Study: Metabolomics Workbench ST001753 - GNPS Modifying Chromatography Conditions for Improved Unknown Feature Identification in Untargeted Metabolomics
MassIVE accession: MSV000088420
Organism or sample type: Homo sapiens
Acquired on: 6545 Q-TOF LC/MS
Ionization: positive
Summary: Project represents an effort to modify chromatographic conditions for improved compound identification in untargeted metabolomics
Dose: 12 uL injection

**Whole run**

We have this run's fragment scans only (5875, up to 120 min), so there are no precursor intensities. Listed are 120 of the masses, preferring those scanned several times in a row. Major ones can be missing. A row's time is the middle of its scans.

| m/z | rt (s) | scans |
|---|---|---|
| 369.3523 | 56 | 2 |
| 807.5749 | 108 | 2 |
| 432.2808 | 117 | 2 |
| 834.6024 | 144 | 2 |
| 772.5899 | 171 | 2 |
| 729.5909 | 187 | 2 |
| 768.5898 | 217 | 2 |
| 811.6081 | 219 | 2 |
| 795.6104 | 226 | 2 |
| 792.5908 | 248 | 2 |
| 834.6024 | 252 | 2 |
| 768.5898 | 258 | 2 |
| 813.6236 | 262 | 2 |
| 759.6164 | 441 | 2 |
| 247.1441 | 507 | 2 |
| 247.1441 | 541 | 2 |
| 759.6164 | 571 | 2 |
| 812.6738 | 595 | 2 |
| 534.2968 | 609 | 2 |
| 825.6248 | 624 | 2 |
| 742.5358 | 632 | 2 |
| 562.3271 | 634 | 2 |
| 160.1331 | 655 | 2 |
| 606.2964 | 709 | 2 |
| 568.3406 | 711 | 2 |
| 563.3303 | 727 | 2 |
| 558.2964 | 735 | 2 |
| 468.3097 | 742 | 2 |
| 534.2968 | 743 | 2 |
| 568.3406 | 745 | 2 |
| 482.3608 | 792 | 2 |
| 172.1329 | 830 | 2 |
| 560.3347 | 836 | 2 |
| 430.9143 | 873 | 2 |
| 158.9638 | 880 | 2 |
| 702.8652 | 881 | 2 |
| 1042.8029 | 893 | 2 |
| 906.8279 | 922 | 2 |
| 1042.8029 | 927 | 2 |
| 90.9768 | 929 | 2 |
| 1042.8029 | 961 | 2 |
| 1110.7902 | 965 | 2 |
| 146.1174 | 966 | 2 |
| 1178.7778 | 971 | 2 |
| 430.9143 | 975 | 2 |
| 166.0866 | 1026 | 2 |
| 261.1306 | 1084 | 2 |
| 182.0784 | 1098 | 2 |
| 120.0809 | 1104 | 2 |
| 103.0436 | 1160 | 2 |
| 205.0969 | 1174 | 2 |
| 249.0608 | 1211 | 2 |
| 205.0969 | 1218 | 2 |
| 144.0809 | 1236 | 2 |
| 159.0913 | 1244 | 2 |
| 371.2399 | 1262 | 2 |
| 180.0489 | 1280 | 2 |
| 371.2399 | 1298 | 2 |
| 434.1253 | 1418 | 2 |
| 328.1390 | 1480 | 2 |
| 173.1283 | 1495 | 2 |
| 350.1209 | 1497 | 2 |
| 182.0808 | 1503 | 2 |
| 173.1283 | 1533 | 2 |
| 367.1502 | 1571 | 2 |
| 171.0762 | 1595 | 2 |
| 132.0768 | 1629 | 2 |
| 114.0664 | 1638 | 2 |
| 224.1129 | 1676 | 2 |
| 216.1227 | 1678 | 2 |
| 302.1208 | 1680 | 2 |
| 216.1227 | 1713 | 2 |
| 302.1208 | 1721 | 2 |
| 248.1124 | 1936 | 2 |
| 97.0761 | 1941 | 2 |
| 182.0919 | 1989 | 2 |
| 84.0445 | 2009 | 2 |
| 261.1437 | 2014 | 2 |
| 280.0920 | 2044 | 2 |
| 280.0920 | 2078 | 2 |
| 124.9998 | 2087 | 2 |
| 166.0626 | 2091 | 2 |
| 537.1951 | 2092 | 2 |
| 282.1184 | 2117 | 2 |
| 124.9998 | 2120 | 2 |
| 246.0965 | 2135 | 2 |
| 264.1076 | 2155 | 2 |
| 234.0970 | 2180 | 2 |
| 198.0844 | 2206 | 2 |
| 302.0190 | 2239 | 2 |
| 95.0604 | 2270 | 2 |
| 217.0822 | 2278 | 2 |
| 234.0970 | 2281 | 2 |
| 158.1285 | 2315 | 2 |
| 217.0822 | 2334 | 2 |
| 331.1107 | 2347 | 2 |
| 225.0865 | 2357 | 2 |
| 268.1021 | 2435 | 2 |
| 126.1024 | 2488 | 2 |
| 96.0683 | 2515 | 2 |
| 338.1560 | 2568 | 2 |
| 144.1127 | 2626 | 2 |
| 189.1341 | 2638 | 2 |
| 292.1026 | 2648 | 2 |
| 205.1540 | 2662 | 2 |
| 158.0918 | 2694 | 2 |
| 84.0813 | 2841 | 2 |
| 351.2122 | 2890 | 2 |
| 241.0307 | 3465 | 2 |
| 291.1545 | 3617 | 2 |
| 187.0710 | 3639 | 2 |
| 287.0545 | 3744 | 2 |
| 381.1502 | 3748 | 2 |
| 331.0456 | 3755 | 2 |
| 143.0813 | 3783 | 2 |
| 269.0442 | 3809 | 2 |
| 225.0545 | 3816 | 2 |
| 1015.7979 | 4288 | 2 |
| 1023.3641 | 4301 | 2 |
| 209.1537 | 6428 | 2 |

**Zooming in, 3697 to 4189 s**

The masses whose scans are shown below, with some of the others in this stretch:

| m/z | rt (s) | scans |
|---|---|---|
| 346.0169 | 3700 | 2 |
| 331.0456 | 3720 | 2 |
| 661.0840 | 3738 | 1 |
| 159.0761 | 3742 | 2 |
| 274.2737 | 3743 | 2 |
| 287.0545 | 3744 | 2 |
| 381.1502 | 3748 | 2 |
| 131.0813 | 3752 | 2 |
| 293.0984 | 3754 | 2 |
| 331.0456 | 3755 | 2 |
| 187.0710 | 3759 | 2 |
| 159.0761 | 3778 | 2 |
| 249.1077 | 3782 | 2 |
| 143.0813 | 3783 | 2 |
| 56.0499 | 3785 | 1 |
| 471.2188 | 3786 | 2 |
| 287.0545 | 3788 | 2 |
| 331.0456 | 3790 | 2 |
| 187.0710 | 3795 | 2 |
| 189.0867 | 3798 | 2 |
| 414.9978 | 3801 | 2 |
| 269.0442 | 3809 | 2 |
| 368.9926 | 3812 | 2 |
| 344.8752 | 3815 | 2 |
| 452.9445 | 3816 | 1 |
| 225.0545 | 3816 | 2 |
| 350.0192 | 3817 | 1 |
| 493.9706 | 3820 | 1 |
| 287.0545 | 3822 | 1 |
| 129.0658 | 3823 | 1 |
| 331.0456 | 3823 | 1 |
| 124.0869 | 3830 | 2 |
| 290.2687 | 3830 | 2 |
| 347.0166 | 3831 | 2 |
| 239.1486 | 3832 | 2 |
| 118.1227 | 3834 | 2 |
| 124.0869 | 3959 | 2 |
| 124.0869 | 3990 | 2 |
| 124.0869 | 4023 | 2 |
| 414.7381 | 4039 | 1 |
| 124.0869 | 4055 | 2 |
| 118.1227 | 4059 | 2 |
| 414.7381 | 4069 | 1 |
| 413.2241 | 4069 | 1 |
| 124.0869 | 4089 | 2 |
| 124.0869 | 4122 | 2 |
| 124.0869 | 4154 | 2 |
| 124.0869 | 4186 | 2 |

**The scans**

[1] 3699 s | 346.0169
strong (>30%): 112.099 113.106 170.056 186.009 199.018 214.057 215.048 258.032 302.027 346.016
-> Neutral losses: CO2 to 302.027. Low-mass fragments fit 170.056 C6H8N3O3+, 113.106 C6H13N2+.

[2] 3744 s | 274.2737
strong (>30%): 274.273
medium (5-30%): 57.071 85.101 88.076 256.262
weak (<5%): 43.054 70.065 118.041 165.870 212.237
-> The ion is C16H36NO2+. Class: Fatty Acyls.
Annotated peaks:
- m/z 43.054 C3H7+
- m/z 57.071 C4H9+
- m/z 85.101 C6H13+
- m/z 212.237 C14H30N+ (loss of C2H6O2)
- m/z 256.262 C16H34NO+ (loss of H2O)
- m/z 274.273 C16H36NO2+ precursor

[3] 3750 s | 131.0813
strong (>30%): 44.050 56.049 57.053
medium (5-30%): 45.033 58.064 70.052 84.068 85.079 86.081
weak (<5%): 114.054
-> C5H11N2O2+; most likely C5H10N2O2 as [M+H]+. No structure assigned.
Annotated peaks:
- m/z 44.050 C2H6N+ (loss of C3H5NO2)
- m/z 45.033 C2H5O+ (loss of C3H6N2O)
- m/z 56.049 C3H6N+ (loss of C2H5NO2)
- m/z 58.064 C3H8N+ (loss of C2H3NO2)
- m/z 114.054 C5H8NO2+ (loss of NH3)
Possible structures for C5H10N2O2 [M+H]+ (probability):
- piperazine-2-carboxylic acid, O=C(O)C1CNCCN1, p=0.46
- O=C(O)C1CCCNN1, p=0.05
- none of these, p=0.49

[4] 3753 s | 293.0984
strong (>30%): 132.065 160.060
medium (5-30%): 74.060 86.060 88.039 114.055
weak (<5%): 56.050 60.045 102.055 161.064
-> [M+H]+ of EDTA (C10H16N2O8); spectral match. O=C(O)CN(CCN(CC(=O)O)CC(=O)O)CC(=O)O. (Organic acids and derivatives / Carboxylic acids and derivatives).
Annotated peaks:
- m/z 56.050 C3H6N+
- m/z 60.045 C2H6NO+
- m/z 74.060 C3H8NO+
- m/z 86.060 C4H8NO+
- m/z 88.039 C3H6NO2+
- m/z 102.055 C4H8NO2+
- m/z 114.055 C5H8NO2+
- m/z 132.065 C5H10NO3+
- m/z 160.060 C6H10NO4+ from *CCN(CC(=O)O)CC(=O)O

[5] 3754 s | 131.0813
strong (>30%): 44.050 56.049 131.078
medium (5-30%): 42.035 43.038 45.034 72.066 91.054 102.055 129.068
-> Neutral losses: C2H5NO2 to 56.049. Formula candidates: C5H11N2O2+ 0.73. Top candidate: [M+H]+ of C5H10N2O2. If C5H11N2O2+: fragments: 102.055 C4H8NO2+, 56.049 C3H6N+, 45.034 C2H5O+, 44.050 C2H6N+.

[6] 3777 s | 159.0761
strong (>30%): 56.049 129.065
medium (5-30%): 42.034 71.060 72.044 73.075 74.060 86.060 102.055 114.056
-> C6H11N2O3+; most likely C6H10N2O3 as [M+H]+. No structure assigned.
Annotated peaks:
- m/z 42.034 C2H4N+
- m/z 56.049 C3H6N+
- m/z 71.060 C3H7N2+ (loss of C3H4O3)
- m/z 72.044 C3H6NO+ (loss of C3H5NO2)
- m/z 73.075 C3H9N2+ (loss of C3H2O3)
- m/z 74.060 C3H8NO+ (loss of C3H3NO2)
- m/z 86.060 C4H8NO+ (loss of C2H3NO2)
- m/z 102.055 C4H8NO2+ (loss of C2H3NO)
- m/z 129.065 C5H9N2O2+ (loss of CH2O)

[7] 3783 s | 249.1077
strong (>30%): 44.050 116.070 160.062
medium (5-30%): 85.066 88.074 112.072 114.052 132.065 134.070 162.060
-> The ion is C9H17N2O6+. A better scan would help confirm this.

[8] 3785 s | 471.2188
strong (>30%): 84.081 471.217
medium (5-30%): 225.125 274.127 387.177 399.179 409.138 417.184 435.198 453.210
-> Best ion formula, uncertain: C18H35N2O12+.

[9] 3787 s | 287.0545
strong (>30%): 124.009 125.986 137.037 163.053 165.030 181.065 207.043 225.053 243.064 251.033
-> The ion is C15H11O6+. A better scan would help confirm this.

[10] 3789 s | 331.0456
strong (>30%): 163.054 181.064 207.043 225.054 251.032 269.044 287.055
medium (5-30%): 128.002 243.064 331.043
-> Probably not a sample metabolite as such: calcium adduct ion, CaC10H15N2O8+.

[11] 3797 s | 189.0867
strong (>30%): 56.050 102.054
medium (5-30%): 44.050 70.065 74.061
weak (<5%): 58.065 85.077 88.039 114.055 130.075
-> C7H13N2O4+; most likely C7H12N2O4 as [M+H]+. No structure assigned. Class: Carboxylic acids and derivatives.
Annotated peaks:
- m/z 56.050 C3H6N+
- m/z 70.065 C4H8N+
- m/z 74.061 C3H8NO+
- m/z 85.077 C4H9N2+
- m/z 88.039 C3H6NO2+
- m/z 102.054 C4H8NO2+ (loss of C3H5NO2)

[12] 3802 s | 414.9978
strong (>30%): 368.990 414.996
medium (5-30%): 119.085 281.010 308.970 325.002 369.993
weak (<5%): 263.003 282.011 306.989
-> Neutral losses: CH2O2 to 368.990. Low-mass fragments fit 119.085 C9H11+.

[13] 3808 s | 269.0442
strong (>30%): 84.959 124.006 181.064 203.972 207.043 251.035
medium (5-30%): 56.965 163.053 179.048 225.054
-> Probably not a sample metabolite as such: calcium adduct ion, CaC9H13N2O5+.

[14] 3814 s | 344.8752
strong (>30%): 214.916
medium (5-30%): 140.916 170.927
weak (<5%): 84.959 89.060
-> Reads as inorganic or metal-containing ion.

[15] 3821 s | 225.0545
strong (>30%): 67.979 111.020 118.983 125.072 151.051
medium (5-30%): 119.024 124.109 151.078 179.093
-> Best ion formula, uncertain: C14H9O3+. Possibly formed in the source. Some main peaks are unassigned, so the spectrum may be mixed.

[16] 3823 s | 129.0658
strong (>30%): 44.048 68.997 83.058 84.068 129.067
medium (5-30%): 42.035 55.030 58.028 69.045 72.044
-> C5H9N2O2+; most likely C5H8N2O2 as [M+H]+. No structure assigned. Class: Carboxylic acids and derivatives. A better scan would help confirm this.
Annotated peaks:
- m/z 42.035 C2H4N+ (loss of C3H5NO2)
- m/z 55.030 C2H3N2+ (loss of C3H6O2)
- m/z 58.028 C2H4NO+ (loss of C3H5NO)
- m/z 68.997 C3HO2+ (loss of C2H8N2)
- m/z 69.045 C3H5N2+ (loss of C2H4O2)
- m/z 72.044 C3H6NO+ (loss of C2H3NO)
- m/z 129.067 C5H9N2O2+ precursor
Possible structures for C5H8N2O2 [M+H]+ (probability):
- 2-(4,5-dihydroimidazol-1-yl)acetic acid, O=C(O)CN1C=NCC1 (in silico), p=0.11
- 1,2,3,6-tetrahydropyrazine-5-carboxylic acid, O=C(O)C1=NCCNC1, p=0.05
- 3-methyl-4,5-dihydroimidazole-4-carboxylic acid, CN1C=NCC1C(=O)O, p=0.04
- 1-methyl-4,5-dihydroimidazole-4-carboxylic acid, CN1C=NC(C(=O)O)C1, p=0.04
- none of these, p=0.76

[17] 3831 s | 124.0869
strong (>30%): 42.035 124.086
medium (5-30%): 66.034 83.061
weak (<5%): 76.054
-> Likely 3,3'-Iminobispropanenitrile, N#CCCNCCC#N (C6H9N3, [M+H]+). Class: Organonitrogen compounds.
Annotated peaks:
- m/z 42.035 C2H4N+ (loss of C4H6N2)
- m/z 66.034 C4H4N+ (loss of C2H6N2)
- m/z 83.061 C4H7N2+ (loss of C2H3N)
- m/z 124.086 C6H10N3+ precursor
Possible structures for C6H9N3 [M+H]+ (probability):
- 3,3'-Iminobispropanenitrile, N#CCCNCCC#N, p=0.90
- 2,5-dimethylpyrimidin-4-amine, Cc1ncc(C)c(N)n1, p=0.04
- none of these, p=0.06

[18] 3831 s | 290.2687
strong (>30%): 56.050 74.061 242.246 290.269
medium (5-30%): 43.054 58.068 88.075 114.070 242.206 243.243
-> The ion is C16H36NO3+. A better scan would help confirm this.

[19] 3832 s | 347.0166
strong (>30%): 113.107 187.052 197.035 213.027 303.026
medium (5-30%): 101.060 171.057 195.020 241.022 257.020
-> Neutral losses: CO2 to 303.026. Low-mass fragments fit 113.107 C6H13N2+, 101.060 C5H9O2+.

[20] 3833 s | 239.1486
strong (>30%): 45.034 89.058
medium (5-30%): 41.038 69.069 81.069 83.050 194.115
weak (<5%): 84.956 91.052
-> C10H23O6+; most likely C10H22O6 as [M+H]+. No structure assigned. A better scan would help confirm this.
Annotated peaks:
- m/z 41.038 C3H5+
- m/z 45.034 C2H5O+
- m/z 69.069 C5H9+
Possible structures for C10H22O6 [M+H]+ (probability):
- pentaethylene glycol, OCCOCCOCCOCCOCCO, p=0.46
- none of these, p=0.54

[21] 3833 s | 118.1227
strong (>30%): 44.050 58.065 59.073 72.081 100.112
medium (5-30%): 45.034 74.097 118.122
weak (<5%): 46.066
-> Likely N,N-Diethylethanolamine, CCN(CC)CCO (C6H15NO, [M+H]+). Class: Organonitrogen compounds.
Annotated peaks:
- m/z 44.050 C2H6N+ (loss of C4H10O)
- m/z 45.034 C2H5O+ (loss of C4H11N)
- m/z 46.066 C2H8N+ (loss of C4H8O)
- m/z 58.065 C3H8N+ (loss of C3H8O)
- m/z 72.081 C4H10N+ (loss of C2H6O)
- m/z 74.097 C4H12N+ (loss of C2H4O)
- m/z 100.112 C6H14N+ (loss of H2O)
- m/z 118.122 C6H16NO+ precursor
Possible structures for C6H15NO [M+H]+ (probability):
- N,N-Diethylethanolamine, CCN(CC)CCO, p=0.80
- none of these, p=0.20

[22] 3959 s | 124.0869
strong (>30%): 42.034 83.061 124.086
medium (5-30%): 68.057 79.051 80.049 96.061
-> The ion is C6H10N3+.
Annotated peaks:
- m/z 42.034 C2H4N+ (loss of C4H6N2)
- m/z 80.049 C5H6N+ (loss of CH4N2)
- m/z 83.061 C4H7N2+ (loss of C2H3N)
- m/z 124.086 C6H10N3+ precursor

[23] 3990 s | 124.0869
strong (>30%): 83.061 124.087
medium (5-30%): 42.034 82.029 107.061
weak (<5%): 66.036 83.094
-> The ion is C6H10N3+.
Annotated peaks:
- m/z 42.034 C2H4N+ (loss of C4H6N2)
- m/z 83.061 C4H7N2+ (loss of C2H3N)
- m/z 107.061 C6H7N2+ (loss of NH3)
- m/z 124.087 C6H10N3+ precursor

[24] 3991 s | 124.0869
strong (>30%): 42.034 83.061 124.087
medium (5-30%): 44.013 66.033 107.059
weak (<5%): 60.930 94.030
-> The ion is C6H10N3+.
Annotated peaks:
- m/z 42.034 C2H4N+ (loss of C4H6N2)
- m/z 66.033 C4H4N+ (loss of C2H6N2)
- m/z 83.061 C4H7N2+ (loss of C2H3N)
- m/z 124.087 C6H10N3+ precursor

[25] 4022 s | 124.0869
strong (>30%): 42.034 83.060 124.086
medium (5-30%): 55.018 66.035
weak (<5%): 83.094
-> The ion is C6H10N3+.
Annotated peaks:
- m/z 42.034 C2H4N+ (loss of C4H6N2)
- m/z 83.060 C4H7N2+ (loss of C2H3N)
- m/z 124.086 C6H10N3+ precursor

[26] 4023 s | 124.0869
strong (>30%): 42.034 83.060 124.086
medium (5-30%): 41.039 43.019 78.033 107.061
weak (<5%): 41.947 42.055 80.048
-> The ion is C6H10N3+.
Annotated peaks:
- m/z 41.039 C3H5+ (loss of C3H5N3)
- m/z 42.034 C2H4N+ (loss of C4H6N2)
- m/z 78.033 C5H4N+ (loss of CH6N2)
- m/z 83.060 C4H7N2+ (loss of C2H3N)
- m/z 107.061 C6H7N2+ (loss of NH3)
- m/z 124.086 C6H10N3+ precursor

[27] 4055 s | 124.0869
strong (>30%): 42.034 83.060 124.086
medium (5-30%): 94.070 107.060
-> The ion is C6H10N3+.
Annotated peaks:
- m/z 42.034 C2H4N+ (loss of C4H6N2)
- m/z 83.060 C4H7N2+ (loss of C2H3N)
- m/z 107.060 C6H7N2+ (loss of NH3)
- m/z 124.086 C6H10N3+ precursor

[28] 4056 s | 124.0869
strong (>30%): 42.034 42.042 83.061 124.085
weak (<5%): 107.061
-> The ion is C6H10N3+. Class: Organonitrogen compounds.
Annotated peaks:
- m/z 42.034 C2H4N+ (loss of C4H6N2)
- m/z 83.061 C4H7N2+ (loss of C2H3N)
- m/z 107.061 C6H7N2+ (loss of NH3)
- m/z 124.085 C6H10N3+ precursor

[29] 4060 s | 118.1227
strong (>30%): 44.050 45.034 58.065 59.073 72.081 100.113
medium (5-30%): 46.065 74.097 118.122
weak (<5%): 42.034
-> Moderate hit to N,N-Diethylethanolamine, CCN(CC)CCO; C6H15NO as [M+H]+. The formula is firmer than the structure. (Organic nitrogen compounds / Organonitrogen compounds).
Annotated peaks:
- m/z 44.050 C2H6N+ (loss of C4H10O)
- m/z 45.034 C2H5O+ (loss of C4H11N)
- m/z 46.065 C2H8N+ (loss of C4H8O)
- m/z 58.065 C3H8N+ (loss of C3H8O)
- m/z 72.081 C4H10N+ (loss of C2H6O)
- m/z 74.097 C4H12N+ (loss of C2H4O)
- m/z 100.113 C6H14N+ (loss of H2O)
- m/z 118.122 C6H16NO+ precursor

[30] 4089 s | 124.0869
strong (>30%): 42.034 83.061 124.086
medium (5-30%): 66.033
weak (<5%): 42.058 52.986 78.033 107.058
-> The ion is C6H10N3+.
Annotated peaks:
- m/z 42.034 C2H4N+ (loss of C4H6N2)
- m/z 66.033 C4H4N+ (loss of C2H6N2)
- m/z 83.061 C4H7N2+ (loss of C2H3N)
- m/z 124.086 C6H10N3+ precursor

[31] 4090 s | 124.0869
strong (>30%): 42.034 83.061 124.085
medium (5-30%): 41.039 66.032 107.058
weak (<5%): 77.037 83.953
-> The ion is C6H10N3+.
Annotated peaks:
- m/z 41.039 C3H5+ (loss of C3H5N3)
- m/z 42.034 C2H4N+ (loss of C4H6N2)
- m/z 83.061 C4H7N2+ (loss of C2H3N)
- m/z 124.085 C6H10N3+ precursor

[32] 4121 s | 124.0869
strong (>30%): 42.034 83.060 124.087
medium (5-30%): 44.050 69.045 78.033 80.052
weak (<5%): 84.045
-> The ion is C6H10N3+.
Annotated peaks:
- m/z 42.034 C2H4N+ (loss of C4H6N2)
- m/z 44.050 C2H6N+ (loss of C4H4N2)
- m/z 69.045 C3H5N2+ (loss of C3H5N)
- m/z 78.033 C5H4N+ (loss of CH6N2)
- m/z 83.060 C4H7N2+ (loss of C2H3N)
- m/z 124.087 C6H10N3+ precursor

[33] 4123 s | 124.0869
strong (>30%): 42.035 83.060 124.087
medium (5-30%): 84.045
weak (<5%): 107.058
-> The ion is C6H10N3+.
Annotated peaks:
- m/z 42.035 C2H4N+ (loss of C4H6N2)
- m/z 83.060 C4H7N2+ (loss of C2H3N)
- m/z 124.087 C6H10N3+ precursor

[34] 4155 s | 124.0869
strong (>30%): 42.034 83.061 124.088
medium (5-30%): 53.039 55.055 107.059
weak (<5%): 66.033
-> The ion is C6H10N3+.
Annotated peaks:
- m/z 42.034 C2H4N+ (loss of C4H6N2)
- m/z 53.039 C4H5+ (loss of C2H5N3)
- m/z 55.055 C4H7+ (loss of C2H3N3)
- m/z 66.033 C4H4N+ (loss of C2H6N2)
- m/z 83.061 C4H7N2+ (loss of C2H3N)
- m/z 124.088 C6H10N3+ precursor

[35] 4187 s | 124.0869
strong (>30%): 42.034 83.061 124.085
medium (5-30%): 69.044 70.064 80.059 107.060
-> The ion is C6H10N3+.
Annotated peaks:
- m/z 42.034 C2H4N+ (loss of C4H6N2)
- m/z 69.044 C3H5N2+ (loss of C3H5N)
- m/z 83.061 C4H7N2+ (loss of C2H3N)
- m/z 107.060 C6H7N2+ (loss of NH3)
- m/z 124.085 C6H10N3+ precursor

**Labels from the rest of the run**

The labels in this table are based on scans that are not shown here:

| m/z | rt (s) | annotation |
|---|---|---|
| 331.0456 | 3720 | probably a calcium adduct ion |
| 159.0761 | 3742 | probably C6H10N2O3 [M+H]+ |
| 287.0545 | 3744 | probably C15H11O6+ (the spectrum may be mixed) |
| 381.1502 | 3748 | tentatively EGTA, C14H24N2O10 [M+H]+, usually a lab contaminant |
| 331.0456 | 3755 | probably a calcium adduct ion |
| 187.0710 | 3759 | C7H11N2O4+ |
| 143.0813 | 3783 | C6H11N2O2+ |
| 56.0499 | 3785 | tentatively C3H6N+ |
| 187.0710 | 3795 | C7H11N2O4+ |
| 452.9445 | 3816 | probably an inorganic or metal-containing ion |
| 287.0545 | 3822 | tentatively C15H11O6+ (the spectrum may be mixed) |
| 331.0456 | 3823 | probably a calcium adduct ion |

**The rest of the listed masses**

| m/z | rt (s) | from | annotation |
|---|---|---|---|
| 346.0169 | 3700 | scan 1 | no label |
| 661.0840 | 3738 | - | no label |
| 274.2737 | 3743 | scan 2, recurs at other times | C16H36NO2+ (perhaps background, or a peak's tail) |
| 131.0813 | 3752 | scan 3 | probably C5H10N2O2 [M+H]+ |
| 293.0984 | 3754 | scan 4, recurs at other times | putatively EDTA, C10H16N2O8 [M+H]+, usually a lab contaminant (perhaps background, or a peak's tail) |
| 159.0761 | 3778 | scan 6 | probably C6H10N2O3 [M+H]+ |
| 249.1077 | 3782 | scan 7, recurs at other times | probably C9H17N2O6+ (perhaps background, or a peak's tail) |
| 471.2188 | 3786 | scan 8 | tentatively C18H35N2O12+ |
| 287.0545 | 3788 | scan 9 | probably C15H11O6+ |
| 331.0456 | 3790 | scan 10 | probably a calcium adduct ion |
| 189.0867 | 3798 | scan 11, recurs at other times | probably C7H12N2O4 [M+H]+ (perhaps background, or a peak's tail) |
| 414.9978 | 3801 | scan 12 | no label |
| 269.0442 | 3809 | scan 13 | probably a calcium adduct ion |
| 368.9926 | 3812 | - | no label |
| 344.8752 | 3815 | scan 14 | probably an inorganic or metal-containing ion |
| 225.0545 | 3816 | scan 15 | tentatively C14H9O3+ (the spectrum may be mixed) |
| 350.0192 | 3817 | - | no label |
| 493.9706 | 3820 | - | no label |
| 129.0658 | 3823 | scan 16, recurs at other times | probably C5H8N2O2 [M+H]+ (perhaps background, or a peak's tail) |
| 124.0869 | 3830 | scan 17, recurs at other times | likely 3,3'-Iminobispropanenitrile, C6H9N3 [M+H]+ (perhaps background, or a peak's tail) |
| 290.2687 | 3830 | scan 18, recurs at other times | probably C16H36NO3+ (perhaps background, or a peak's tail) |
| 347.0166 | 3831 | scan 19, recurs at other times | no label (perhaps background, or a peak's tail) |
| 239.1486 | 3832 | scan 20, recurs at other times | probably C10H22O6 [M+H]+ (perhaps background, or a peak's tail) |
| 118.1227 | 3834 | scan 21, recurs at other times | likely N,N-Diethylethanolamine, C6H15NO [M+H]+, usually a lab contaminant (perhaps background, or a peak's tail) |
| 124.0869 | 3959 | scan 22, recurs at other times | C6H10N3+ (perhaps background, or a peak's tail) |
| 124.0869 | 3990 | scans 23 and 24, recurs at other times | C6H10N3+ (perhaps background, or a peak's tail) |
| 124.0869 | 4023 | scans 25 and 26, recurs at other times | C6H10N3+ (perhaps background, or a peak's tail) |
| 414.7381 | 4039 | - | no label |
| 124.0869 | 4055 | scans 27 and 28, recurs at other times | C6H10N3+ (perhaps background, or a peak's tail) |
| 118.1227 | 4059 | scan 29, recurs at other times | tentatively N,N-Diethylethanolamine or an isomer, C6H15NO [M+H]+, usually a lab contaminant (perhaps background, or a peak's tail) |
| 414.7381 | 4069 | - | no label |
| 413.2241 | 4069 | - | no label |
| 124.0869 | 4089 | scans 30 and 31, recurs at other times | C6H10N3+ (perhaps background, or a peak's tail) |
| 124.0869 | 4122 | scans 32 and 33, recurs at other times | C6H10N3+ (perhaps background, or a peak's tail) |
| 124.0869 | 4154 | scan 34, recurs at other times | C6H10N3+ (perhaps background, or a peak's tail) |
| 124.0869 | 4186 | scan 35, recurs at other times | C6H10N3+ (perhaps background, or a peak's tail) |